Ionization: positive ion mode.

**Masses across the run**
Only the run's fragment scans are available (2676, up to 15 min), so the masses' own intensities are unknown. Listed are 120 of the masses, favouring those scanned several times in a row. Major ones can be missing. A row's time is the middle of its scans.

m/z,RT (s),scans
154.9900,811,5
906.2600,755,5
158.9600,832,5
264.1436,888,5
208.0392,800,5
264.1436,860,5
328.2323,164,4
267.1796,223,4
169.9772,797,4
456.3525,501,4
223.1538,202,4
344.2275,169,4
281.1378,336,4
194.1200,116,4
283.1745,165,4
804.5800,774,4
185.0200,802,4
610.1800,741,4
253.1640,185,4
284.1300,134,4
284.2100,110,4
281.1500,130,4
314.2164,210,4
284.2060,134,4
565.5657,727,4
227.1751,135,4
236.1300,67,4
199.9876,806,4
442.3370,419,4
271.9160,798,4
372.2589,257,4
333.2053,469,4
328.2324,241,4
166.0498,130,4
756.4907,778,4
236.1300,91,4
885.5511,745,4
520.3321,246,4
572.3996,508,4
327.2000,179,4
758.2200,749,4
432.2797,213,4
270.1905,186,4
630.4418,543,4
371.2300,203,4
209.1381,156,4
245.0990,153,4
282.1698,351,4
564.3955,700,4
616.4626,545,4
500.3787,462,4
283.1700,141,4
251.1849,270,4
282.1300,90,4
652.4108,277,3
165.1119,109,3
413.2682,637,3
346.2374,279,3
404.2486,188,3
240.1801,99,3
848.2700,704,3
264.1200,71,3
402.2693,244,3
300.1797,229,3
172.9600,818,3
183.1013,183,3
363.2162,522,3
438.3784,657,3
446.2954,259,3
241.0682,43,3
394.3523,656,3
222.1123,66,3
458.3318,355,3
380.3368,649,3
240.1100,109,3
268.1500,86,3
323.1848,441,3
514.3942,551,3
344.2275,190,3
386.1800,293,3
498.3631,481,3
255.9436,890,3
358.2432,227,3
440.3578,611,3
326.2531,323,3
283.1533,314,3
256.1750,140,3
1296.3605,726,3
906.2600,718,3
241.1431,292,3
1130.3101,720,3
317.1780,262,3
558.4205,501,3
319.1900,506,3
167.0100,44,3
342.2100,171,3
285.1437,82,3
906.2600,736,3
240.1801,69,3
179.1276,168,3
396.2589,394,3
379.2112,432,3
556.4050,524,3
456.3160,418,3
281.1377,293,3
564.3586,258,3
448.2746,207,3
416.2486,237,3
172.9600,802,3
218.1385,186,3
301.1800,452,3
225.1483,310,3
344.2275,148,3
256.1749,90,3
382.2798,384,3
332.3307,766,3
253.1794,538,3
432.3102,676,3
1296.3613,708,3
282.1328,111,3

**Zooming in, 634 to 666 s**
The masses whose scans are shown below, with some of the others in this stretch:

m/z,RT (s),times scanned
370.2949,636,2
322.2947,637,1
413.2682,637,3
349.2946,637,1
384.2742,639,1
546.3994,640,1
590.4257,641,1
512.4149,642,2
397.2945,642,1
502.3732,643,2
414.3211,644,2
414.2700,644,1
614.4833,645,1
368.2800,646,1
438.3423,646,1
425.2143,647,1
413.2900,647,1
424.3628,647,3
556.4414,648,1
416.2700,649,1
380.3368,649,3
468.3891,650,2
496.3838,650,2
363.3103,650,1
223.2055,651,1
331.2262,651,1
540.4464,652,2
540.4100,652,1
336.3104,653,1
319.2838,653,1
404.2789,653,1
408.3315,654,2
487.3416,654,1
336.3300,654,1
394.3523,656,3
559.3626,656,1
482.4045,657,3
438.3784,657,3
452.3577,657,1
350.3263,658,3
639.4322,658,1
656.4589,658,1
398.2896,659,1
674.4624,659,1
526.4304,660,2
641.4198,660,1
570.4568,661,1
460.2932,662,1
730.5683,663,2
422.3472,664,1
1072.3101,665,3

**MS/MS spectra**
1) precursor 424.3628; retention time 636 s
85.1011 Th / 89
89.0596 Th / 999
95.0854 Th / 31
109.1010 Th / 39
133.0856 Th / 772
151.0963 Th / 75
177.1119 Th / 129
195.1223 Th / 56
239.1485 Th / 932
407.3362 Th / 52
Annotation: [M+NH4]+ of C22H46O6; probably Laureth-5, CCCCCCCCCCCCOCCOCCOCCOCCOCCO or a near isomer. Likely class: Organooxygen compounds.
Annotated peaks:
- 85.1011: C6H13+
- 151.0963: C6H15O4+
- 195.1223: C8H19O5+
- 239.1485: C10H23O6+
- 407.3362: C22H47O6+ (loss of NH3)

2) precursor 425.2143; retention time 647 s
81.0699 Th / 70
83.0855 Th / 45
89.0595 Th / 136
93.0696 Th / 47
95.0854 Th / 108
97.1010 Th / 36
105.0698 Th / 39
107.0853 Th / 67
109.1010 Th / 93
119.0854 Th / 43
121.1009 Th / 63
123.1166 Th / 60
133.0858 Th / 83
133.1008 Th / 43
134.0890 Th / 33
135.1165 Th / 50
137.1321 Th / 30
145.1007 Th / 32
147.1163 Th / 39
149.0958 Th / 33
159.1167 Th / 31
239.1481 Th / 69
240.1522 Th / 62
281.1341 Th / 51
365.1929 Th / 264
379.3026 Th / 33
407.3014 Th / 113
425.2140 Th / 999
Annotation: Ion C20H34NaO8+, likely [M+Na]+ of C20H34O8; structure open. This scan alone may not settle the call.
Annotated peaks:
- 81.0699: C6H9+
- 83.0855: C6H11+
- 89.0595: C4H9O2+
- 93.0696: C7H9+
- 95.0854: C7H11+
- 97.1010: C7H13+
- 105.0698: C8H9+
- 107.0853: C8H11+
- 109.1010: C8H13+
- 119.0854: C9H11+
- 123.1166: C9H15+
- 135.1165: C10H15+
- 137.1321: C10H17+
- 147.1163: C11H15+
- 149.0958: C10H13O+
- 239.1481: C10H23O6+
- 365.1929: C18H30NaO6+ (loss of C2H4O2)
- 425.2140: precursor

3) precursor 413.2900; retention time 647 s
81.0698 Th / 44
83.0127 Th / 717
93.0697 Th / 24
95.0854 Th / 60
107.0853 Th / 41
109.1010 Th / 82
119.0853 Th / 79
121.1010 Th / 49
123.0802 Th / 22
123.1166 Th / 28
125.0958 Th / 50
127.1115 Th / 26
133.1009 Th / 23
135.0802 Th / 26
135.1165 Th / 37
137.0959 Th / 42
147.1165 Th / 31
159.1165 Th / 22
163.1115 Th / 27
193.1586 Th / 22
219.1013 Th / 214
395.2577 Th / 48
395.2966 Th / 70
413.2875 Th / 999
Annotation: By mass alone: 137.0959 C9H13O+, 135.1165 C10H15+, 125.0958 C8H13O+, 119.0853 C9H11+, 109.1010 C8H13+, 107.0853 C8H11+, 95.0854 C7H11+, 83.0127 C4H3O2+, 81.0698 C6H9+. Ranked ion formulas (unconfirmed): C23H41O6+, score 0.28.

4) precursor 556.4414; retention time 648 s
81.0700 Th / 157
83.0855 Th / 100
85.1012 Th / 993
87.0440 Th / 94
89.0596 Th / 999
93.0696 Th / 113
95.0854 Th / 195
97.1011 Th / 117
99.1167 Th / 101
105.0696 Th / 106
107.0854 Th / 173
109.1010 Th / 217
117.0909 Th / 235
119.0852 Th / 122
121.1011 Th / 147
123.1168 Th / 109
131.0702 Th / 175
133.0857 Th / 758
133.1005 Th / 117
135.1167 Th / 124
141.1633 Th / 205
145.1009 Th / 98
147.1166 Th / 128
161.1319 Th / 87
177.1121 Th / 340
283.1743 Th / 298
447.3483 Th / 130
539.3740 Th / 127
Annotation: [M+NH4]+ of C28H58O9; a weak lead is Octaethylene glycol monododecyl ether, CCCCCCCCCCCCOCCOCCOCCOCCOCCOCCOCCOCCO or something close to it. Likely class: Organooxygen compounds.
Annotated peaks:
- 81.0700: C6H9+
- 83.0855: C6H11+
- 85.1012: C6H13+
- 87.0440: C4H7O2+
- 89.0596: C4H9O2+
- 93.0696: C7H9+
- 95.0854: C7H11+
- 97.1011: C7H13+
- 99.1167: C7H15+
- 105.0696: C8H9+
- 107.0854: C8H11+
- 109.1010: C8H13+
- 117.0909: C6H13O2+
- 119.0852: C9H11+
- 123.1168: C9H15+
- 131.0702: C6H11O3+
- 135.1167: C10H15+
- 141.1633: C10H21+
- 147.1166: C11H15+
- 161.1319: C12H17+
- 177.1121: C8H17O4+
- 283.1743: C12H27O7+

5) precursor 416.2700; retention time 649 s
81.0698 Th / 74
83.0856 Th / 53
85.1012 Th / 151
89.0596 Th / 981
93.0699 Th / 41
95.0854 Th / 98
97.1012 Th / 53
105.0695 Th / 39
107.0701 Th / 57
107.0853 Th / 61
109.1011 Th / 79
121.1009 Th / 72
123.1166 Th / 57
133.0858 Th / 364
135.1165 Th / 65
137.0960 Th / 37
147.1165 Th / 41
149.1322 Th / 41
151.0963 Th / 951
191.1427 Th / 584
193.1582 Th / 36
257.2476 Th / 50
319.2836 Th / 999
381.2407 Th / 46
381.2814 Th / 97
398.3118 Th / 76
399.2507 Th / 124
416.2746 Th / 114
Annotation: By mass alone: 151.0963 C6H15O4+, 135.1165 C10H15+, 123.1166 C9H15+, 109.1011 C8H13+, 107.0853 C8H11+, 107.0701 C4H11O3+, 97.1012 C7H13+, 95.0854 C7H11+, 89.0596 C4H9O2+, 85.1012 C6H13+, 83.0856 C6H11+, 81.0698 C6H9+. Often a marker: 89.0596 (polyethylene glycol unit); isomers are possible.

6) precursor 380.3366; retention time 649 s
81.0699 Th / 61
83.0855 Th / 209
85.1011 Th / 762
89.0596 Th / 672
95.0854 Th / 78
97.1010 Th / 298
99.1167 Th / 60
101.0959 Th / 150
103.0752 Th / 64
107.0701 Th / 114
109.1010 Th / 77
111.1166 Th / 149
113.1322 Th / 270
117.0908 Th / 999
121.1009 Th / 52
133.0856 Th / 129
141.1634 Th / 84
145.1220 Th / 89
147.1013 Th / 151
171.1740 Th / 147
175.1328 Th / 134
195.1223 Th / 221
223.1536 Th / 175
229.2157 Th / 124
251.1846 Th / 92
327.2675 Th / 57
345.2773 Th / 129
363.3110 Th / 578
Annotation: [M+NH4]+ of C20H42O5; probably 3,6,9,12-Tetraoxatetracosan-1-ol, CCCCCCCCCCCCOCCOCCOCCOCCO or a near isomer. Likely class: Organooxygen compounds.
Annotated peaks:
- 81.0699: C6H9+
- 83.0855: C6H11+
- 85.1011: C6H13+
- 95.0854: C7H11+
- 97.1010: C7H13+
- 99.1167: C7H15+
- 101.0959: C6H13O+
- 103.0752: C5H11O2+
- 107.0701: C4H11O3+
- 109.1010: C8H13+
- 111.1166: C8H15+
- 113.1322: C8H17+
- 117.0908: C6H13O2+
- 141.1634: C10H21+
- 145.1220: C8H17O2+
- 147.1013: C7H15O3+
- 171.1740: C11H23O+
- 175.1328: C9H19O3+
- 195.1223: C8H19O5+
- 223.1536: C10H23O5+
- 251.1846: C12H27O5+
Possible structures for C20H42O5 [M+NH4]+ (probability):
- 3,6,9,12-Tetraoxatetracosan-1-ol, CCCCCCCCCCCCOCCOCCOCCOCCO, p=0.41
- CCCCCCCCOCC(C)OCC(C)OCC(C)OCC(C)O, p=0.05
- none of these, p=0.54

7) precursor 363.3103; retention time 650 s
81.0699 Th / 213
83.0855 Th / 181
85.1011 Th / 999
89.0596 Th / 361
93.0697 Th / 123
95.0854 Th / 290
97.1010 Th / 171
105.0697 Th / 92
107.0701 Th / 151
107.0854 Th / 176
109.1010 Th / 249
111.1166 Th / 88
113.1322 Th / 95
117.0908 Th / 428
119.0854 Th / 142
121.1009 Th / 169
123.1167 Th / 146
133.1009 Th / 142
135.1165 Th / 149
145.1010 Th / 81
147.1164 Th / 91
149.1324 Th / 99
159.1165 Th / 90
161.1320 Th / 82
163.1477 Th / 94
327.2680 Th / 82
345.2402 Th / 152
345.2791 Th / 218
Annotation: Appears at about the same time as scan 6, and the two masses fit one molecule, C20H42O5, as [M+NH4]+ there and [M+H]+ here. That would make the ion C20H43O5+.
Annotated peaks:
- 81.0699: C6H9+
- 83.0855: C6H11+
- 85.1011: C6H13+
- 93.0697: C7H9+
- 95.0854: C7H11+
- 97.1010: C7H13+
- 105.0697: C8H9+
- 107.0701: C4H11O3+
- 107.0854: C8H11+
- 109.1010: C8H13+
- 111.1166: C8H15+
- 113.1322: C8H17+
- 117.0908: C6H13O2+
- 119.0854: C9H11+
- 123.1167: C9H15+
- 135.1165: C10H15+
- 147.1164: C11H15+
- 149.1324: C11H17+
- 161.1320: C12H17+
- 163.1477: C12H19+

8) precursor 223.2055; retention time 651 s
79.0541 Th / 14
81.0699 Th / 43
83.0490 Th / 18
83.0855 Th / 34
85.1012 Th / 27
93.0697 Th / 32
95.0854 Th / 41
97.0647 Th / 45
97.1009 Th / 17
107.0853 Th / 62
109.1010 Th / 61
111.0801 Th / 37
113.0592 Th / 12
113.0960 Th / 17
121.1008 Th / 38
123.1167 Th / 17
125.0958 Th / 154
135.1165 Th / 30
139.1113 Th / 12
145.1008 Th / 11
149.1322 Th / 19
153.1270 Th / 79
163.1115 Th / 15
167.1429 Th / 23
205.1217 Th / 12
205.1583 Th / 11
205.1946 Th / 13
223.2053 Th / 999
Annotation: Ion C15H27O+, likely [M+H]+ of C15H26O; structure open.
Annotated peaks:
- 79.0541: C6H7+
- 81.0699: C6H9+
- 83.0490: C5H7O+
- 83.0855: C6H11+
- 85.1012: C6H13+
- 93.0697: C7H9+
- 95.0854: C7H11+
- 97.0647: C6H9O+
- 97.1009: C7H13+
- 107.0853: C8H11+
- 109.1010: C8H13+
- 111.0801: C7H11O+
- 113.0960: C7H13O+
- 123.1167: C9H15+
- 125.0958: C8H13O+ (loss of C7H14)
- 135.1165: C10H15+ (loss of C5H12O)
- 139.1113: C9H15O+ (loss of C6H12)
- 149.1322: C11H17+ (loss of C4H10O)
- 153.1270: C10H17O+ (loss of C5H10)
- 167.1429: C11H19O+ (loss of C4H8)
- 205.1946: C15H25+ (loss of H2O)
- 223.2053: precursor
Possible structures for C15H26O [M+H]+ (probability):
- 3-heptyl-5,5-dimethylcyclohex-2-en-1-one, CCCCCCCC1=CC(=O)CC(C)(C)C1, p=0.43
- none of these, p=0.57

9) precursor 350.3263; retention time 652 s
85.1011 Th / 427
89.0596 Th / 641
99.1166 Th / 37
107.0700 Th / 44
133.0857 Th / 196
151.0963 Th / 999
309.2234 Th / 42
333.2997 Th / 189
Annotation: [M+NH4]+ of C19H40O4; a weak lead is 2-[2-(2-tridecoxyethoxy)ethoxy]ethanol, CCCCCCCCCCCCCOCCOCCOCCO or something close to it. Likely class: Organooxygen compounds.
Annotated peaks:
- 85.1011: C6H13+
- 107.0700: C4H11O3+
- 151.0963: C6H15O4+
- 333.2997: C19H41O4+ (loss of NH3)

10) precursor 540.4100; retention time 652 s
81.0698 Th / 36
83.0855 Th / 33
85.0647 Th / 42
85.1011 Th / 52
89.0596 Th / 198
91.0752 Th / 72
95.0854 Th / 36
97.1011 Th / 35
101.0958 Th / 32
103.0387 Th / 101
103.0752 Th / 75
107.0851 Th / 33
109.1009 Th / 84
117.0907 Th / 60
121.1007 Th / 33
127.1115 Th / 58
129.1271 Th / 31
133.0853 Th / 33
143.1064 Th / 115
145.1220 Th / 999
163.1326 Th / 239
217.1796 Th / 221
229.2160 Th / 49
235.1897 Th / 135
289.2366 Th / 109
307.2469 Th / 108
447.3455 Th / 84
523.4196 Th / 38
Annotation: Ion C27H58NO9+, likely [M+NH4]+ of C27H54O9; structure open.
Annotated peaks:
- 85.0647: C5H9O+
- 85.1011: C6H13+
- 89.0596: C4H9O2+
- 91.0752: C4H11O2+
- 103.0387: C4H7O3+
- 103.0752: C5H11O2+
- 109.1009: C8H13+
- 117.0907: C6H13O2+
- 127.1115: C8H15O+
- 143.1064: C8H15O2+
- 145.1220: C8H17O2+
- 163.1326: C8H19O3+
- 217.1796: C12H25O3+
- 229.2160: C14H29O2+
- 235.1897: C12H27O4+
- 289.2366: C16H33O4+
- 307.2469: C16H35O5+

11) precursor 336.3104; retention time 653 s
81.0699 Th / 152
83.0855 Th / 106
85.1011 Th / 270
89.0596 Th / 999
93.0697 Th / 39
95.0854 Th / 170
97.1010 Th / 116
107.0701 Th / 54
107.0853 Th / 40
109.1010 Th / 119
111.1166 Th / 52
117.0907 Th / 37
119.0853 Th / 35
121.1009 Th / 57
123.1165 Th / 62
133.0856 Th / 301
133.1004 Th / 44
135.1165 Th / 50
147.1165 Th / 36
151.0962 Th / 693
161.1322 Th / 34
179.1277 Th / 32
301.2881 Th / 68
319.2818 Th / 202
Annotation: [M+NH4]+ of C18H38O4; a weak lead is Triethylene Glycol Monododecyl Ether, CCCCCCCCCCCCOCCOCCOCCO or something close to it. Likely class: Organooxygen compounds.
Annotated peaks:
- 81.0699: C6H9+
- 83.0855: C6H11+
- 85.1011: C6H13+
- 95.0854: C7H11+
- 97.1010: C7H13+
- 107.0701: C4H11O3+
- 107.0853: C8H11+
- 109.1010: C8H13+
- 111.1166: C8H15+
- 123.1165: C9H15+
- 135.1165: C10H15+
- 151.0962: C6H15O4+

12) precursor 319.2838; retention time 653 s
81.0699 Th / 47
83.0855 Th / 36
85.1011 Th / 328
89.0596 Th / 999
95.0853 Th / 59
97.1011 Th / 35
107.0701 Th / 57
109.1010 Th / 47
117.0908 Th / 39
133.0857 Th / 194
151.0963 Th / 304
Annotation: Elutes with scan 11, and together they fit one molecule, C18H38O4, as [M+NH4]+ there and [M+H]+ here. Formula C18H38O4, ion [M+H]+. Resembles Triethylene Glycol Monododecyl Ether (CCCCCCCCCCCCOCCOCCOCCO) but not peak for peak; possibly an isomer. Chain, branch and double-bond positions are not determined.
Annotated peaks:
- 85.1011: C6H13+
- 97.1011: C7H13+
- 107.0701: C4H11O3+
- 151.0963: C6H15O4+

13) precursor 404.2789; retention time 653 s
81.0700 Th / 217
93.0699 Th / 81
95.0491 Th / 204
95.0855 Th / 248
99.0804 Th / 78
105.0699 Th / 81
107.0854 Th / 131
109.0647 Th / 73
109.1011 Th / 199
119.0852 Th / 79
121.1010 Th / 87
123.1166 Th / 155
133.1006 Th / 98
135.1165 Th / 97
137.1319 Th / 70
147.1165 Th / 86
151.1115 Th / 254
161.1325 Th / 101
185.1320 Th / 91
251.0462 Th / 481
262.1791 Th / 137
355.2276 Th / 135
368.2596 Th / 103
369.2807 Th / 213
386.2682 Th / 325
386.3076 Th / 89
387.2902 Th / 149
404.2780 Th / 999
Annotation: Ion formula C24H38NO4+; adduct and structure open.
Annotated peaks:
- 81.0700: C6H9+
- 93.0699: C7H9+
- 95.0491: C6H7O+
- 95.0855: C7H11+
- 99.0804: C6H11O+
- 105.0699: C8H9+
- 107.0854: C8H11+
- 109.0647: C7H9O+
- 109.1011: C8H13+
- 119.0852: C9H11+
- 123.1166: C9H15+
- 135.1165: C10H15+
- 137.1319: C10H17+
- 147.1165: C11H15+
- 151.1115: C10H15O+
- 161.1325: C12H17+
- 185.1320: C14H17+
- 262.1791: C16H24NO2+
- 386.2682: C24H36NO3+ (loss of H2O)
- 404.2780: precursor

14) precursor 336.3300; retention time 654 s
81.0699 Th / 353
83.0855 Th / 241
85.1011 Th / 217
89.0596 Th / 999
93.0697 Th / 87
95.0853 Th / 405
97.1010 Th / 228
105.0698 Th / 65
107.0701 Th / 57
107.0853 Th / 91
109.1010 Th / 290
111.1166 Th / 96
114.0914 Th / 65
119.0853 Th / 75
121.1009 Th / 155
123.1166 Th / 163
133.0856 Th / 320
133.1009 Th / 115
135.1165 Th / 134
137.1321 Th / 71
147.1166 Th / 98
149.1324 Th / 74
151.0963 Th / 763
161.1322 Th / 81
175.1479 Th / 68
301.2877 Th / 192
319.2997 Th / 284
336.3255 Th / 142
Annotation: By mass alone: 135.1165 C10H15+, 123.1166 C9H15+, 119.0853 C9H11+, 114.0914 C6H12NO+, 111.1166 C8H15+, 109.1010 C8H13+, 107.0853 C8H11+, 107.0701 C4H11O3+, 105.0698 C8H9+, 97.1010 C7H13+, 95.0853 C7H11+, 93.0697 C7H9+, 89.0596 C4H9O2+, 85.1011 C6H13+, 83.0855 C6H11+, 81.0699 C6H9+. Often a marker: 89.0596 (polyethylene glycol unit); isomers are possible.

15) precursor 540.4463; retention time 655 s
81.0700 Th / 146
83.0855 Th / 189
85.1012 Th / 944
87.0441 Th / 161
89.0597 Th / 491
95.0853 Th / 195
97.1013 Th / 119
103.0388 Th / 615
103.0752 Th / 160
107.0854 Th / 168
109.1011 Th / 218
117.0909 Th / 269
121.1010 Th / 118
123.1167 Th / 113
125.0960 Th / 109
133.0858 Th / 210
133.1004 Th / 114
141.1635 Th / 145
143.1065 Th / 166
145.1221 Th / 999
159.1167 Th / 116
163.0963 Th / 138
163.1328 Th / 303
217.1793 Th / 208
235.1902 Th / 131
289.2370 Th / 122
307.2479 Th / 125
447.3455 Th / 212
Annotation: Ion C28H62NO8+, likely [M+NH4]+ of C28H58O8; structure open. Likely class: Organooxygen compounds.
Annotated peaks:
- 81.0700: C6H9+
- 83.0855: C6H11+
- 85.1012: C6H13+
- 87.0441: C4H7O2+
- 95.0853: C7H11+
- 97.1013: C7H13+
- 103.0388: C4H7O3+
- 103.0752: C5H11O2+
- 107.0854: C8H11+
- 109.1011: C8H13+
- 117.0909: C6H13O2+
- 123.1167: C9H15+
- 125.0960: C8H13O+
- 141.1635: C10H21+
- 143.1065: C8H15O2+
- 145.1221: C8H17O2+
- 163.0963: C7H15O4+
- 163.1328: C8H19O3+
- 217.1793: C12H25O3+
- 235.1902: C12H27O4+
- 289.2370: C16H33O4+
- 307.2479: C16H35O5+
Possible structures for C28H58O8 [M+NH4]+ (probability):
- Poly THF n7, OCCCCOCCCCOCCCCOCCCCOCCCCOCCCCOCCCCO, p=0.22
- none of these, p=0.78

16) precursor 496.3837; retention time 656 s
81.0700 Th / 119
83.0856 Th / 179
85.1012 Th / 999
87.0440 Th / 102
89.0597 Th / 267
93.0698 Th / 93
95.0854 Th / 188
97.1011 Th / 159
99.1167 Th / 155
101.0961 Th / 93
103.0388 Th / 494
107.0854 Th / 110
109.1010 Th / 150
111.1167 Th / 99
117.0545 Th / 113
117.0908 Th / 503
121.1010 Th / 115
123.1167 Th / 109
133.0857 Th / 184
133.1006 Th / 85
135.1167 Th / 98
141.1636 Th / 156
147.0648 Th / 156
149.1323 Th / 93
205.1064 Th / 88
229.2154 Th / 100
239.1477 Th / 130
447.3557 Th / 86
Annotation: Ion C25H54NO8+, likely [M+NH4]+ of C25H50O8; structure open. This scan alone may not settle the call.
Annotated peaks:
- 81.0700: C6H9+
- 83.0856: C6H11+
- 85.1012: C6H13+
- 87.0440: C4H7O2+
- 89.0597: C4H9O2+
- 93.0698: C7H9+
- 95.0854: C7H11+
- 97.1011: C7H13+
- 99.1167: C7H15+
- 101.0961: C6H13O+
- 103.0388: C4H7O3+
- 107.0854: C8H11+
- 109.1010: C8H13+
- 111.1167: C8H15+
- 117.0545: C5H9O3+
- 117.0908: C6H13O2+
- 123.1167: C9H15+
- 135.1167: C10H15+
- 141.1636: C10H21+
- 147.0648: C6H11O4+
- 149.1323: C11H17+
- 205.1064: C9H17O5+
- 229.2154: C14H29O2+
- 239.1477: C10H23O6+

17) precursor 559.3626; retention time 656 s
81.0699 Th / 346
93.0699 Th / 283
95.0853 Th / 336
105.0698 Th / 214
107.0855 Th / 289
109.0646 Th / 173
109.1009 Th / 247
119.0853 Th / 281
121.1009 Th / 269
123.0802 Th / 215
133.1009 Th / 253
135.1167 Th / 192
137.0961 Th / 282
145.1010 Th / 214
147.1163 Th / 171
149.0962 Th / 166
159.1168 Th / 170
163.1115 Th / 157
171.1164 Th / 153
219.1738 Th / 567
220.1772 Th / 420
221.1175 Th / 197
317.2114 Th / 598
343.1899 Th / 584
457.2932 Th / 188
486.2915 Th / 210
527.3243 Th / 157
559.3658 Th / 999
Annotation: Ranked ion formulas (unconfirmed): C33H51O7+, score 0.70. The first would be C33H50O7 as [M+H]+. Under C33H51O7+: fragment formulas: 457.2932 C28H41O5+, 343.1899 C21H27O4+, 317.2114 C20H29O3+, 221.1175 C13H17O3+, 219.1738 C15H23O+, 171.1164 C13H15+, 163.1115 C11H15O+, 149.0962 C10H13O+, 147.1163 C11H15+, 137.0961 C9H13O+, 135.1167 C10H15+, 123.0802 C8H11O+, 119.0853 C9H11+, 109.1009 C8H13+, 109.0646 C7H9O+, 107.0855 C8H11+, 105.0698 C8H9+, 95.0853 C7H11+, 93.0699 C7H9+, 81.0699 C6H9+. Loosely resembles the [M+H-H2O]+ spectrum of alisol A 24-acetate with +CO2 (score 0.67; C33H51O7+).

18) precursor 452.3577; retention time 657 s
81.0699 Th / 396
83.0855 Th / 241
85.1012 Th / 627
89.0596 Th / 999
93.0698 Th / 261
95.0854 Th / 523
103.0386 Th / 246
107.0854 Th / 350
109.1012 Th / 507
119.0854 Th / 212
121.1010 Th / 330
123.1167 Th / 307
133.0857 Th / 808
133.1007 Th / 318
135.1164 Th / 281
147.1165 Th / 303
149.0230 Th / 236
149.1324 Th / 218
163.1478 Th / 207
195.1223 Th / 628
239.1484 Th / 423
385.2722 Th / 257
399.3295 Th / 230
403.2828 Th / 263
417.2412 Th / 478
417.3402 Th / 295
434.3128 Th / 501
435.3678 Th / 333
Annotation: Ion C23H50NO7+, likely [M+NH4]+ of C23H46O7; structure open. This scan alone may not settle the call.
Annotated peaks:
- 81.0699: C6H9+
- 83.0855: C6H11+
- 85.1012: C6H13+
- 89.0596: C4H9O2+
- 93.0698: C7H9+
- 95.0854: C7H11+
- 103.0386: C4H7O3+
- 107.0854: C8H11+
- 109.1012: C8H13+
- 119.0854: C9H11+
- 123.1167: C9H15+
- 135.1164: C10H15+
- 147.1165: C11H15+
- 149.1324: C11H17+
- 163.1478: C12H19+
- 195.1223: C8H19O5+
- 239.1484: C10H23O6+
Possible structures for C23H46O7 [M+NH4]+ (probability):
- CCCCCCCCCCCCCOC(=O)COCCOCCOCCOCCO, p=0.34
- CCCCCCCCCCCCCOCCOCCOCCOCCOCC(=O)O, p=0.04
- none of these, p=0.62

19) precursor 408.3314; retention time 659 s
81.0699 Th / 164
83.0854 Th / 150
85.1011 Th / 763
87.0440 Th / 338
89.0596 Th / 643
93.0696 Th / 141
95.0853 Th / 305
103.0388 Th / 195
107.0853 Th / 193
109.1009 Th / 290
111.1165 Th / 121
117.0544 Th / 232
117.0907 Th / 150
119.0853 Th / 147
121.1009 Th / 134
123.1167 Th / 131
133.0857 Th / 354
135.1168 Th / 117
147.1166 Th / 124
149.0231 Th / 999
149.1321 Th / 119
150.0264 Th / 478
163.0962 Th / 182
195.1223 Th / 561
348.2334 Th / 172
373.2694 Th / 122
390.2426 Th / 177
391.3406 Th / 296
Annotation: Ion C21H46NO6+, likely [M+NH4]+ of C21H42O6; structure open.
Annotated peaks:
- 81.0699: C6H9+
- 83.0854: C6H11+
- 85.1011: C6H13+
- 87.0440: C4H7O2+
- 93.0696: C7H9+
- 95.0853: C7H11+
- 103.0388: C4H7O3+
- 107.0853: C8H11+
- 109.1009: C8H13+
- 111.1165: C8H15+
- 117.0544: C5H9O3+
- 117.0907: C6H13O2+
- 119.0853: C9H11+
- 123.1167: C9H15+
- 135.1168: C10H15+
- 147.1166: C11H15+
- 149.1321: C11H17+
- 163.0962: C7H15O4+
- 195.1223: C8H19O5+

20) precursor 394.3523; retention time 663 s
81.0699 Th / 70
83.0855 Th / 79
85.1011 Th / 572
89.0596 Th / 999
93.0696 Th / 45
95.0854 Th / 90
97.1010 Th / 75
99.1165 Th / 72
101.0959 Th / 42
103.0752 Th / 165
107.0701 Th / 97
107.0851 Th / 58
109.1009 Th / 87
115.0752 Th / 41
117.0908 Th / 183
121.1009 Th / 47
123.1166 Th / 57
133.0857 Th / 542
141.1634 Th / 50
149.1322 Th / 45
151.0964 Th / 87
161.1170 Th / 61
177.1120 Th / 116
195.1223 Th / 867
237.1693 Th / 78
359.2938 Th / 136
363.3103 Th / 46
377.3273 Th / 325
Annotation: By mass alone: 161.1170 C8H17O3+, 151.0964 C6H15O4+, 141.1634 C10H21+, 123.1166 C9H15+, 117.0908 C6H13O2+, 109.1009 C8H13+, 107.0851 C8H11+, 107.0701 C4H11O3+, 103.0752 C5H11O2+, 99.1165 C7H15+, 97.1010 C7H13+, 95.0854 C7H11+, 89.0596 C4H9O2+, 85.1011 C6H13+, 83.0855 C6H11+, 81.0699 C6H9+. Often a marker: 89.0596 (polyethylene glycol unit); isomers are possible.

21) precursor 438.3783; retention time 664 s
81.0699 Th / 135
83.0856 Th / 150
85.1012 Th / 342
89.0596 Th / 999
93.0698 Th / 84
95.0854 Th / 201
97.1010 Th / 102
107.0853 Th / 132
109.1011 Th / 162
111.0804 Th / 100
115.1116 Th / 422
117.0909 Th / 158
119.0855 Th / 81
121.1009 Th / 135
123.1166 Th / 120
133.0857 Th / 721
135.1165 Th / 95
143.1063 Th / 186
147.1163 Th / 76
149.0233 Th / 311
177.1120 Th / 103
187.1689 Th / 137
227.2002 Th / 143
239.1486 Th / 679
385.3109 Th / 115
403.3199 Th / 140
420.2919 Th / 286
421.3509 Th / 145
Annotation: Tentative composition C23H52NO6+. Likely class: Organooxygen compounds.
Annotated peaks:
- 81.0699: C6H9+
- 83.0856: C6H11+
- 85.1012: C6H13+
- 93.0698: C7H9+
- 95.0854: C7H11+
- 97.1010: C7H13+
- 107.0853: C8H11+
- 109.1011: C8H13+
- 111.0804: C7H11O+
- 115.1116: C7H15O+
- 117.0909: C6H13O2+
- 119.0855: C9H11+
- 123.1166: C9H15+
- 135.1165: C10H15+
- 143.1063: C8H15O2+
- 147.1163: C11H15+
- 187.1689: C11H23O2+
- 227.2002: C14H27O2+
- 239.1486: C10H23O6+
- 421.3509: C23H49O6+ (loss of NH3)
Possible structures for C23H48O6 [M+NH4]+ (probability):
- 2-[2-[2-[2-(2-tridecoxyethoxy)ethoxy]ethoxy]ethoxy]ethanol, CCCCCCCCCCCCCOCCOCCOCCOCCOCCO, p=0.32
- none of these, p=0.68

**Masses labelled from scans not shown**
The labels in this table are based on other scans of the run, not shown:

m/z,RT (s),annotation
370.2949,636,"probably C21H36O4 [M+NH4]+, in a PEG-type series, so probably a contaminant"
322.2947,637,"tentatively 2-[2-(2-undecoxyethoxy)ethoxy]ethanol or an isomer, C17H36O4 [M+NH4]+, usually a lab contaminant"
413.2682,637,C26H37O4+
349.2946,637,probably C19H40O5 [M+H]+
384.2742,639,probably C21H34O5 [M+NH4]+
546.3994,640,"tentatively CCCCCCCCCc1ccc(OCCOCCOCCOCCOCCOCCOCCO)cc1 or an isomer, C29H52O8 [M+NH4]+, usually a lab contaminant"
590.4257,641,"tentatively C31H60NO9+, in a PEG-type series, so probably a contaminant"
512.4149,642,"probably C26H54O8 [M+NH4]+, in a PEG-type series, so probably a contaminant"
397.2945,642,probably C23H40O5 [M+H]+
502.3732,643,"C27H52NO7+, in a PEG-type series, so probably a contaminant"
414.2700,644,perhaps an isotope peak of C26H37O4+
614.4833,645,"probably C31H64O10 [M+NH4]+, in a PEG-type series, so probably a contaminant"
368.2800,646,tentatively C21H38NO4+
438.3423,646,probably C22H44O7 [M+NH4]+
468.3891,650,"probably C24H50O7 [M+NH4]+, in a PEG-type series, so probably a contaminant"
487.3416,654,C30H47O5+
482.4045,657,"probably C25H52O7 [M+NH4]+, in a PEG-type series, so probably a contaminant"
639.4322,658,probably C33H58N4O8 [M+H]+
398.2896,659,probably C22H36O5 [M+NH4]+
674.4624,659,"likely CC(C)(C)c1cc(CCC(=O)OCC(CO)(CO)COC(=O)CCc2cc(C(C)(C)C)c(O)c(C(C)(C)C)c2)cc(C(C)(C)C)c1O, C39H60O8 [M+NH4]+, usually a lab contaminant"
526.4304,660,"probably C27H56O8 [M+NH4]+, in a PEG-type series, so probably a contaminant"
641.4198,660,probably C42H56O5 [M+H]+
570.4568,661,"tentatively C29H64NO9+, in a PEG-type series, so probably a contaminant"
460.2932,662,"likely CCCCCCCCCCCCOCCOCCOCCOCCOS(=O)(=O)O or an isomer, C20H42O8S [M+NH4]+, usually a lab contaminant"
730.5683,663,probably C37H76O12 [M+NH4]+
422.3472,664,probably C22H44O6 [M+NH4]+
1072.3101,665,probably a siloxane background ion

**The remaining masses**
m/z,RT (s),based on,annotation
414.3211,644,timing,probably [M+NH4]+ of the molecule that gives 397.2945 (C23H40O5)
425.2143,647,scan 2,probably C20H34O8 [M+Na]+
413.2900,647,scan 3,unassigned
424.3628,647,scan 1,"likely Laureth-5 or an isomer, C22H46O6 [M+NH4]+, usually a lab contaminant"
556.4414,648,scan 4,"tentatively Octaethylene glycol monododecyl ether or an isomer, C28H58O9 [M+NH4]+, usually a lab contaminant"
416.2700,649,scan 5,unassigned
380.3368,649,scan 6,"likely 3,6,9,12-Tetraoxatetracosan-1-ol or an isomer, C20H42O5 [M+NH4]+, usually a lab contaminant"
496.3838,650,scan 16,probably C25H50O8 [M+NH4]+
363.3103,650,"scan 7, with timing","probably [M+H]+ of the molecule that gives 380.3368 (likely 3,6,9,12-Tetraoxatetracosan-1-ol or an isomer), usually a lab contaminant"
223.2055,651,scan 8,probably C15H26O [M+H]+
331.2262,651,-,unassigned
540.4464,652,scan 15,"probably C28H58O8 [M+NH4]+, in a PEG-type series, so probably a contaminant"
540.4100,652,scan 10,probably C27H54O9 [M+NH4]+
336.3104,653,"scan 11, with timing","probably [M+NH4]+ of the molecule that gives 319.2838 (tentatively Triethylene Glycol Monododecyl Ether or an isomer), usually a lab contaminant"
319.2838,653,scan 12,"tentatively Triethylene Glycol Monododecyl Ether or an isomer, C18H38O4 [M+H]+, usually a lab contaminant"
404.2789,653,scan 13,C24H38NO4+
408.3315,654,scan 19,probably C21H42O6 [M+NH4]+
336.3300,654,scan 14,unassigned
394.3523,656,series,"probably an ethoxylated polymer, in a series 44.026 Da apart in neutral mass"
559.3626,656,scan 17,unassigned
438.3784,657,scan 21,"tentatively C23H52NO6+, in a PEG-type series, so probably a contaminant"
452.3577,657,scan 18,probably C23H46O7 [M+NH4]+
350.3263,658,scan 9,"tentatively 2-[2-(2-tridecoxyethoxy)ethoxy]ethanol or an isomer, C19H40O4 [M+NH4]+, usually a lab contaminant"
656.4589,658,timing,probably [M+NH4]+ of the molecule that gives 639.4322 (C33H58N4O8)

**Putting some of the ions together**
- At 642 s, 2 masses probably come from one molecule, C23H40O5: 397.2945 [M+H]+ and 414.3211 [M+NH4]+.
- At 649 s, 2 masses probably come from one molecule, likely 3,6,9,12-Tetraoxatetracosan-1-ol or an isomer (C20H42O5), usually a lab contaminant: 380.3368 [M+NH4]+ and 363.3103 [M+H]+.
- At 653 s, 2 masses probably come from one molecule, tentatively Triethylene Glycol Monododecyl Ether or an isomer (C18H38O4), usually a lab contaminant: 319.2838 [M+H]+ and 336.3104 [M+NH4]+.
- At 658 s, 2 masses probably come from one molecule, C33H58N4O8: 639.4322 [M+H]+ and 656.4589 [M+NH4]+.